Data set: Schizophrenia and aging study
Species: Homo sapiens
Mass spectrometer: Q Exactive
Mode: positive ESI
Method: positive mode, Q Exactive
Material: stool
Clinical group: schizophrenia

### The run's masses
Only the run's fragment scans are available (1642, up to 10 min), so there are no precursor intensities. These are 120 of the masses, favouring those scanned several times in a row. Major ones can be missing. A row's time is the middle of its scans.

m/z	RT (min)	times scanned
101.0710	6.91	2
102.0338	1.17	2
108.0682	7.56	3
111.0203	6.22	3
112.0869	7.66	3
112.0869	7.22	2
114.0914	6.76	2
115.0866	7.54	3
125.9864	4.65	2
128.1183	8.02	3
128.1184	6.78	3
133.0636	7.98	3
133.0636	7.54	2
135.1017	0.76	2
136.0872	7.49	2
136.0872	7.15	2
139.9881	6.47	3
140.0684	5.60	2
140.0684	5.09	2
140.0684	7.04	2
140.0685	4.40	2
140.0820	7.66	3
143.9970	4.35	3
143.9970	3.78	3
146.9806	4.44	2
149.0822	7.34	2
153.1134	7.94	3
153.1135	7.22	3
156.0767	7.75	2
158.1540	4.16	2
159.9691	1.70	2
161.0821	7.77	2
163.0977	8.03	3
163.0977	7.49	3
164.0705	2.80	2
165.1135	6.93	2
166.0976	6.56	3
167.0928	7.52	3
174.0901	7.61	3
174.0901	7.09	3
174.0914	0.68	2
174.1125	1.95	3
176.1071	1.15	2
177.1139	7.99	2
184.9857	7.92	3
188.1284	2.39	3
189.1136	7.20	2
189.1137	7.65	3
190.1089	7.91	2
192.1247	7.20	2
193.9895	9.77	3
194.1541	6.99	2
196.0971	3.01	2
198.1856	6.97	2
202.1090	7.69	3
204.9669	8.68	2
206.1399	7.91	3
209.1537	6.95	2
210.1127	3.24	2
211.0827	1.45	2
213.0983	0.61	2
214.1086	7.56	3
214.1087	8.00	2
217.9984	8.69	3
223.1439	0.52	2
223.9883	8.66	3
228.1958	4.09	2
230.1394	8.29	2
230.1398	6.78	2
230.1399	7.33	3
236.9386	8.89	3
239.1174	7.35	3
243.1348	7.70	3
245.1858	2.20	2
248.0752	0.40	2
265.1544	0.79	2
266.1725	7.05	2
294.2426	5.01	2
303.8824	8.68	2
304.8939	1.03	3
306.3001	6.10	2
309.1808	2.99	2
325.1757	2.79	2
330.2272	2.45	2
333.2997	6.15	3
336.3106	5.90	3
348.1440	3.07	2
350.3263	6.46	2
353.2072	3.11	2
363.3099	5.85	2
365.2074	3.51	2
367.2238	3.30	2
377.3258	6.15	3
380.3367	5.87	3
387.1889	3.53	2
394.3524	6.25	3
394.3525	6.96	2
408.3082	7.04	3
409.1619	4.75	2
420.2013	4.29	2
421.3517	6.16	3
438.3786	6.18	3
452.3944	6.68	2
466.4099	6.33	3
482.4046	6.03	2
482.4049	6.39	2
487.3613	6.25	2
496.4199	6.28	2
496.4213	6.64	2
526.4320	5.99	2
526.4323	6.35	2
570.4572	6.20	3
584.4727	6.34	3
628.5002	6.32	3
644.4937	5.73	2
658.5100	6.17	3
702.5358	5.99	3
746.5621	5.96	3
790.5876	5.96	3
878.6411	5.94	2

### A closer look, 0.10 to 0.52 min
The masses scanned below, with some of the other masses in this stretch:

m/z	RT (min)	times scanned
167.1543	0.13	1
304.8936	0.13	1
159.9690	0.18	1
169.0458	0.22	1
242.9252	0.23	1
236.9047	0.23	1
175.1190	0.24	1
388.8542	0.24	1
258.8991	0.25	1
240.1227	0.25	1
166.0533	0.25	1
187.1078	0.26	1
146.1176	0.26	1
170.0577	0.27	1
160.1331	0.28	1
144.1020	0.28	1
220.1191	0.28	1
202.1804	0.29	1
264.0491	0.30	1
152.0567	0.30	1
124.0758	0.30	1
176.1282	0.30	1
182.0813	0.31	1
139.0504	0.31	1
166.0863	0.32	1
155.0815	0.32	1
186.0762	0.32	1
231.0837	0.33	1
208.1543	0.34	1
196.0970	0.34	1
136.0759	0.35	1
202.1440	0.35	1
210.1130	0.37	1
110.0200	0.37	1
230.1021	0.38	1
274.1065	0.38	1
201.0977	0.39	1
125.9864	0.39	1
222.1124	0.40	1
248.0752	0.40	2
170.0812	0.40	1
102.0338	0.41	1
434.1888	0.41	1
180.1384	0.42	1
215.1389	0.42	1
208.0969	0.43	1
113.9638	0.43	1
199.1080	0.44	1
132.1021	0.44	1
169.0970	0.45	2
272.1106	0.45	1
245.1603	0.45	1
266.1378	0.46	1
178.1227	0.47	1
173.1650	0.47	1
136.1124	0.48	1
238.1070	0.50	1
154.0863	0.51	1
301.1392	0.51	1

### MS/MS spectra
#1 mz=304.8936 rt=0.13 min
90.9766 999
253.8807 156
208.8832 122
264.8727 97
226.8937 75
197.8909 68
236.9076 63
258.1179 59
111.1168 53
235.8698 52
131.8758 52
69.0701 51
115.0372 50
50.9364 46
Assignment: Likely inorganic or metal-containing ion. (p = 0.80)

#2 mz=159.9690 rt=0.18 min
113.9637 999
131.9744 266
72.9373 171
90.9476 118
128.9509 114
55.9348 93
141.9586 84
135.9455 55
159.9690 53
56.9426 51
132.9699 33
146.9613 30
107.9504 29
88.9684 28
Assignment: Likely inorganic or metal-containing ion. (p = 0.80)

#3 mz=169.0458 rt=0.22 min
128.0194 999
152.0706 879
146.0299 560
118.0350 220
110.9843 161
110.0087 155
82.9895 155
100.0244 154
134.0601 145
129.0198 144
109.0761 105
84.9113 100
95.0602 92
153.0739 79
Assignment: Likely magnesium adduct ion: MgC5H9N2O3+. A better scan would help confirm this. (p = 0.91)

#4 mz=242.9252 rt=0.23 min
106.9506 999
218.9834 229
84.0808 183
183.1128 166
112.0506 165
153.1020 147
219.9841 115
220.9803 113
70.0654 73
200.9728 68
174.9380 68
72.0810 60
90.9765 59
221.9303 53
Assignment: Likely inorganic or metal-containing ion. (p = 0.80)

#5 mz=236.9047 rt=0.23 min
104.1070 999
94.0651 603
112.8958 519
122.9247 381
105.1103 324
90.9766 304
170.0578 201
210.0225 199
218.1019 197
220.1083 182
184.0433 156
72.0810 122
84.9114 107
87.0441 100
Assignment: No annotation.

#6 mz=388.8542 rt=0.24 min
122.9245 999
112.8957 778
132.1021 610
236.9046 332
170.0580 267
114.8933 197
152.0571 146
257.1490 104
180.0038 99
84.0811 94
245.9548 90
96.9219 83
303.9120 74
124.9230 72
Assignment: Small ions: 132.1021 C6H14NO2+, 84.0811 C5H10N+.

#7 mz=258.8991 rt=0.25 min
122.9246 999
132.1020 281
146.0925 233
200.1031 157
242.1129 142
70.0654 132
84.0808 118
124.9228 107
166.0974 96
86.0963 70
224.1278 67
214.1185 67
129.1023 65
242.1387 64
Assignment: Likely inorganic or metal-containing ion. A better scan would help confirm this. (p = 0.78)

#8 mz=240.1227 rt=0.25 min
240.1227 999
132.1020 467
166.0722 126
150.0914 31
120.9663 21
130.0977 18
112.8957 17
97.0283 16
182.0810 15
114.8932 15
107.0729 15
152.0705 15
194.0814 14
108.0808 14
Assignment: Tentative composition C12H18NO4+. (p = 0.59)

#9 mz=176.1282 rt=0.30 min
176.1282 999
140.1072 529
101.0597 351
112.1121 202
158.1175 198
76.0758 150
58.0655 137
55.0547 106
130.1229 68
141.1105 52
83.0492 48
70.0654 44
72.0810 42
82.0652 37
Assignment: Fragments: 158.1175 C8H16NO2+, 140.1072 C8H14NO+, 112.1121 C7H14N+, 101.0597 C5H9O2+, 76.0758 C3H10NO+, 58.0655 C3H8N+. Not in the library, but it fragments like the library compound (CC(O)CNCCCCCC(=O)O) offset by -14.0157 = -CH2. Likely C8H17NO3, observed as [M+H]+. The formula is firmer than the structure.

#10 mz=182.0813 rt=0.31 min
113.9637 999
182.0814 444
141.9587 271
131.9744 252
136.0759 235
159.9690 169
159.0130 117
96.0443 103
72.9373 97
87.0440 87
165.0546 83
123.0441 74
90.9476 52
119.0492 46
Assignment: Losses from the precursor: CH2O2 to 136.0759. Composition C9H12NO3+; not identified further. Some main peaks are unassigned, so the spectrum may be mixed.

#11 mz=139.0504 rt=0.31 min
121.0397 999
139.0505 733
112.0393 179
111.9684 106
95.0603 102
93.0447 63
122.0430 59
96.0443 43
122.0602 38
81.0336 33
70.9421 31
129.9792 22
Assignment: Losses from the precursor: H2O to 121.0397, HCN to 112.0393, CO2 to 95.0603. [M+H]+ of C6H6N2O2, probably Urocanic acid, O=C(O)C=Cc1cnc[nH]1. (p = 0.87). Likely class: Azoles.
Possible structures for C6H6N2O2 [M+H]+ (probability):
Urocanic acid, O=C(O)C=Cc1cnc[nH]1: 0.87
not listed: 0.13

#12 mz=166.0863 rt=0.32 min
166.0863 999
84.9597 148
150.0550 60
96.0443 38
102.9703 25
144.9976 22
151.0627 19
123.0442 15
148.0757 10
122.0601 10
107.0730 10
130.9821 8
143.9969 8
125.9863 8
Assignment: Composition C9H12NO2+; not identified further.

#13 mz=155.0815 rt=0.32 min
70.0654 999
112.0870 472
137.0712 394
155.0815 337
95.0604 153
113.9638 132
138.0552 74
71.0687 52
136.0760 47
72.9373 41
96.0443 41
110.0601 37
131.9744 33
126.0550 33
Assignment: Ion C7H11N2O2+, likely [M+H]+ of C7H10N2O2; structure open. (p = 0.94)

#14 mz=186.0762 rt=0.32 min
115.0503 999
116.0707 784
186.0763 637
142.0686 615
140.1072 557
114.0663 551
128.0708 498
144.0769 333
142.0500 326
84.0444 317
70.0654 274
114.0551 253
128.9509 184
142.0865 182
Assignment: Losses from the precursor: CO2 to 142.0865. Composition C8H12NO4+; not identified further. A better scan would help confirm this.

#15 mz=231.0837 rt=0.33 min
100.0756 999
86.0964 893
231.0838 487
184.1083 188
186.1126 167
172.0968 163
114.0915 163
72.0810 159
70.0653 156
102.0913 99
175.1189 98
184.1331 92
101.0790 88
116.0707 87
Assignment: Small ions: 100.0756 C5H10NO+, 72.0810 C4H10N+, 70.0653 C4H8N+. Commonly read as 70.0653 (proline immonium), though other structures fit.

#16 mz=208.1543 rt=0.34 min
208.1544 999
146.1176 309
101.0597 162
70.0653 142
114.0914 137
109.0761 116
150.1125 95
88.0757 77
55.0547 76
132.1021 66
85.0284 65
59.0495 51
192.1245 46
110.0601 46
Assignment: Tentative composition C9H22NO4+. (p = 0.78)

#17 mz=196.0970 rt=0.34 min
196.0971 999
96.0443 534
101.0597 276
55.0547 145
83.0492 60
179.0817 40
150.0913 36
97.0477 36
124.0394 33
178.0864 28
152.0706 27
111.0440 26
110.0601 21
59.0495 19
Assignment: Composition C10H14NO3+; not identified further. (p = 0.99).
Possible structures for C10H13NO3 [M+H]+ (probability):
5-(4-oxo-1-pyridinyl)pentanoic acid, O=C(O)CCCCn1ccc(=O)cc1: 0.14
O=C([O-])CCCC[n+]1cccc(O)c1 (in silico): 0.03
not listed: 0.83

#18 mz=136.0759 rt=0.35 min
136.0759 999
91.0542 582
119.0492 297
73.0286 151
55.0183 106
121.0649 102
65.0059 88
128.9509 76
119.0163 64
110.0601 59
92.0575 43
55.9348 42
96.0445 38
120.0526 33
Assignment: Fragment formulas: 119.0492 C8H7O+, 110.0601 C6H8NO+, 91.0542 C7H7+, 55.0183 C3H3O+. Composition C8H10NO+; not identified further. May be an in-source fragment. (p = 1.00)

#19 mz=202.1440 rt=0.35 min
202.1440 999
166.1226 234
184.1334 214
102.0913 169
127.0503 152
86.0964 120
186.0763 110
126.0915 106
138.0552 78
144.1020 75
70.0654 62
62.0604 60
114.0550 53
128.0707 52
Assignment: Losses from the precursor: H2O to 184.1334, 2 H2O to 166.1226. Ion C10H20NO3+, likely [M+H]+ of C10H19NO3; structure open. (p = 0.84).
Possible structures for C10H19NO3 [M+H]+ (probability):
CC(=O)CC(C)NC(C(=O)O)C(C)C: 0.21
not listed: 0.79

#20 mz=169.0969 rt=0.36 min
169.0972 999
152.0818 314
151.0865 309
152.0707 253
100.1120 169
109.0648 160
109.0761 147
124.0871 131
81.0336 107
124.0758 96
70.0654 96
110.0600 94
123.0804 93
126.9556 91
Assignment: Losses from the precursor: NH3 to 152.0707, H2O to 151.0865, CH3NO to 124.0758, C2H4O2 to 109.0761. Ion C8H13N2O2+, likely [M+H]+ of C8H12N2O2; structure open. (p = 0.75)

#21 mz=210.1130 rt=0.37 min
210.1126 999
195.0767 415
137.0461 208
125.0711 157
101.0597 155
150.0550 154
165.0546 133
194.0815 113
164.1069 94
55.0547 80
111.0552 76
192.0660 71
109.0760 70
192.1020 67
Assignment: Losses from the precursor: H2O to 192.1020, C2H7N to 165.0546, CH2O2 to 164.1069. Ion C11H16NO3+, likely [M+H]+ of C11H15NO3; structure open.

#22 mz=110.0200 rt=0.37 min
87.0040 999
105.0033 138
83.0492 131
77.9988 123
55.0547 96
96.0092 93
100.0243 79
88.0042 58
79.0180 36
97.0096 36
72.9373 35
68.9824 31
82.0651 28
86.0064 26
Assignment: Likely inorganic or metal-containing ion. A better scan would help confirm this. (p = 0.89)

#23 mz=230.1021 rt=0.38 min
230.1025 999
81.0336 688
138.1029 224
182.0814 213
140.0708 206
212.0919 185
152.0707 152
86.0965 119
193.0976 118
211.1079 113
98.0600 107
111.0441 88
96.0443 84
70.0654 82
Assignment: Fragment formulas: 212.0919 C10H14NO4+, 182.0814 C9H12NO3+, 152.0707 C8H10NO2+, 140.0708 C7H10NO2+, 86.0965 C5H12N+, 81.0336 C5H5O+. Composition C10H16NO5+; not identified further. (p = 0.93)

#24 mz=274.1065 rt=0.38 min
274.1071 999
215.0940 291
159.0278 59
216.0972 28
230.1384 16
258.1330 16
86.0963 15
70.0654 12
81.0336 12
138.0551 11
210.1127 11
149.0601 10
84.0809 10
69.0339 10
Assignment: Tentative composition C15H16NO4+. A better scan would help confirm this. (p = 0.68)

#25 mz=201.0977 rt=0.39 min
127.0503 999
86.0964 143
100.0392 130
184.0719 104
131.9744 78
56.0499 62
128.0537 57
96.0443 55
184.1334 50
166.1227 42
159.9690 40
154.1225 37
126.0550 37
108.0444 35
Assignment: Losses from the precursor: NH3 to 184.0719. Fragments: 127.0503 C5H7N2O2+, 100.0392 C4H6NO2+, 86.0964 C5H12N+. Tentative composition C7H13N4O3+. (p = 0.66)

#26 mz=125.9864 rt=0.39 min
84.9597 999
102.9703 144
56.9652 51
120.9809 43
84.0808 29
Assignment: Likely calcium adduct ion: CaC3H4NO2+. (p = 0.65)

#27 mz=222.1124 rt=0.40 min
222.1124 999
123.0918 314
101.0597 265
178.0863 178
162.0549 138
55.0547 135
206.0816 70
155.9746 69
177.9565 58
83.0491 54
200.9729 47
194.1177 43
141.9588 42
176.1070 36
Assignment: Losses from the precursor: CO to 194.1177, CH2O2 to 176.1070. Ion C12H16NO3+, likely [M+H]+ of C12H15NO3; structure open. A better scan would help confirm this. (p = 0.77)

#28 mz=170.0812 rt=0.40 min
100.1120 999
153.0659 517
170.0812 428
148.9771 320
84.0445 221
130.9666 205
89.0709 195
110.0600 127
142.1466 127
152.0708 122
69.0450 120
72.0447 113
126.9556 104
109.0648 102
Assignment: Losses from the precursor: H2O to 152.0708, C2H4O2 to 110.0600. Composition C8H12NO3+; not identified further. Some main peaks are unassigned, so the spectrum may be mixed.

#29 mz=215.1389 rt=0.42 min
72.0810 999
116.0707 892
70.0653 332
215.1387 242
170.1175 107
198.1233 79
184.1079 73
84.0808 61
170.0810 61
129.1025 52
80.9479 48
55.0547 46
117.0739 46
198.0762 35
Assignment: Characteristic ions: 72.0810 valine immonium, 70.0653 pyrrolinium (proline/pyrrolidine immonium). Formula C10H18N2O3, ion [M+H]+. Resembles Valylproline (CC(C)C(N)C(=O)N1CCCC1C(=O)O) but not peak for peak; possibly an isomer. Belongs to Organic acids and derivatives / Carboxylic acids and derivatives.

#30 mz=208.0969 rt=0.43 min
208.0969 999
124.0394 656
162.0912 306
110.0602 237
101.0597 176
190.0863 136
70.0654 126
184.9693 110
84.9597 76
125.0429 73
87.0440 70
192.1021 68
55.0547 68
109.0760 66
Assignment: Composition C11H14NO3+; not identified further. (p = 0.98)

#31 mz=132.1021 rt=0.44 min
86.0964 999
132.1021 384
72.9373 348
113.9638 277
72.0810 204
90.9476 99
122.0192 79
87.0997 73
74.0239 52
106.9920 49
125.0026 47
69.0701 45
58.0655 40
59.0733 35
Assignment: Ion C6H14NO2+, likely [M+H]+ of C6H13NO2; structure open. (p = 0.99). Likely class: Carboxylic acids and derivatives.
Possible structures for C6H13NO2 [M+H]+ (probability):
Leucine, CC(C)CC(N)C(=O)O: 0.29
Isoleucine, CCC(C)C(N)C(=O)O: 0.12
Norleucine, CCCCC(N)C(=O)O: 0.05
not listed: 0.54

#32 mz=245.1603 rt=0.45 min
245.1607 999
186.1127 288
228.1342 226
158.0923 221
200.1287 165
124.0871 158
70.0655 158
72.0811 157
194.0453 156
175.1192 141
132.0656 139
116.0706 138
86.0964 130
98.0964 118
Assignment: Tentative composition C10H21N4O3+. (p = 0.82) Likely class: Carboxylic acids and derivatives.

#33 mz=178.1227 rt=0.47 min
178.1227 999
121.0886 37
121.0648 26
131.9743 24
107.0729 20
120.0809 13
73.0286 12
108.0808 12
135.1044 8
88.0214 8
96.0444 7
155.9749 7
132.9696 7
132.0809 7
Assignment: Ion C11H16NO+, likely [M+H]+ of C11H15NO; structure open. (p = 0.94)

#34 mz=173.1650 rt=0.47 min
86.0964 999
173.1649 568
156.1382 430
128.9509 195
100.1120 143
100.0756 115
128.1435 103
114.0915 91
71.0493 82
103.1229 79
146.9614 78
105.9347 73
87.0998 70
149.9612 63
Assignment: Fragments: 156.1382 C9H18NO+, 86.0964 C5H12N+. Ion C9H21N2O+, likely [M+H]+ of C9H20N2O; structure open. (p = 0.94) Likely class: Carboximidic acids and derivatives.

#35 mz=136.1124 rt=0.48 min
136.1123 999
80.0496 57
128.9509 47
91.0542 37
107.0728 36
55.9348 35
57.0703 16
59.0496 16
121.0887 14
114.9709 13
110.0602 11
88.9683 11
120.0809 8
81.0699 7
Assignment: Fragment formulas: 120.0809 C8H10N+, 91.0542 C7H7+, 81.0699 C6H9+, 80.0496 C5H6N+, 57.0703 C4H9+. Composition C9H14N+; not identified further. (p = 0.98)

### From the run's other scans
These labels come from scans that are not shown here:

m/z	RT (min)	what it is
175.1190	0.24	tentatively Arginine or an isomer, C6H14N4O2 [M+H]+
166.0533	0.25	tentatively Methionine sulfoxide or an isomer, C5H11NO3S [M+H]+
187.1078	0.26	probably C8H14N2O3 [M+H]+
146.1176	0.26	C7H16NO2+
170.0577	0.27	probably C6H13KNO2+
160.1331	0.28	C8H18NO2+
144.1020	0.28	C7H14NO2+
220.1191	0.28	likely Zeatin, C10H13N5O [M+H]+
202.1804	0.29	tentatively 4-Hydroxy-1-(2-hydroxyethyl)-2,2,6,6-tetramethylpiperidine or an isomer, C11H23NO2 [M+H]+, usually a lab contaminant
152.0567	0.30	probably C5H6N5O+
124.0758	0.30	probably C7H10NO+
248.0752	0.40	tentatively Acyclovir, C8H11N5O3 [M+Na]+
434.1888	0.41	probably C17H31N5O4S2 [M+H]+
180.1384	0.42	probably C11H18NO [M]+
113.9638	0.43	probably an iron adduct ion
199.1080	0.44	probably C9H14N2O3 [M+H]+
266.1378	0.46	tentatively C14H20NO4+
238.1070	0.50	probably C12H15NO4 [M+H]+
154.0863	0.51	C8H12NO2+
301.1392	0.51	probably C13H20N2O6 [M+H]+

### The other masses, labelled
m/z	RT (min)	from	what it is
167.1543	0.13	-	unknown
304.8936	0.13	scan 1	probably an inorganic or metal-containing ion
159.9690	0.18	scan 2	probably an inorganic or metal-containing ion
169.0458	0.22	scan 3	probably a magnesium adduct ion
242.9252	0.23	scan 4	probably an inorganic or metal-containing ion
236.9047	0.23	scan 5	unknown
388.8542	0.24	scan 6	unknown
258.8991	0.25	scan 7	probably an inorganic or metal-containing ion
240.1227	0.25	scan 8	tentatively C12H18NO4+
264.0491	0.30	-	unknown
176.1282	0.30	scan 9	probably C8H17NO3 [M+H]+
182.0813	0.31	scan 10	probably C9H12NO3+ (the spectrum may be mixed)
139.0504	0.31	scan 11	likely Urocanic acid, C6H6N2O2 [M+H]+
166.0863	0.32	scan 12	probably C9H12NO2+
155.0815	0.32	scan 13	probably C7H10N2O2 [M+H]+
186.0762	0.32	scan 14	probably C8H12NO4+
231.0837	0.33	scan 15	unknown
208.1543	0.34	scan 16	tentatively C9H22NO4+
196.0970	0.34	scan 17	C10H14NO3+
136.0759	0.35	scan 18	C8H10NO+
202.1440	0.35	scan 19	probably C10H19NO3 [M+H]+
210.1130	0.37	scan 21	probably C11H15NO3 [M+H]+
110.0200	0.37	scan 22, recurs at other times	probably an inorganic or metal-containing ion (perhaps background, or a peak's tail)
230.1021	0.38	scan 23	C10H16NO5+
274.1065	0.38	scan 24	tentatively C15H16NO4+
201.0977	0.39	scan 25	tentatively C7H13N4O3+
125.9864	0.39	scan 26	probably a calcium adduct ion
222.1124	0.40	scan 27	probably C12H15NO3 [M+H]+
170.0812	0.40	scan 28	probably C8H12NO3+ (the spectrum may be mixed)
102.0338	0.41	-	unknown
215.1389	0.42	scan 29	tentatively Valylproline or an isomer, C10H18N2O3 [M+H]+
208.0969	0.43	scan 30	C11H14NO3+
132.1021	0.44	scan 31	probably C6H13NO2 [M+H]+
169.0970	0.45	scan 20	probably C8H12N2O2 [M+H]+
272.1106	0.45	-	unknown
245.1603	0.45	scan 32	tentatively C10H21N4O3+
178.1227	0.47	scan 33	probably C11H15NO [M+H]+
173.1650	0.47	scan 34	probably C9H20N2O [M+H]+
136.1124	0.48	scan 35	C9H14N+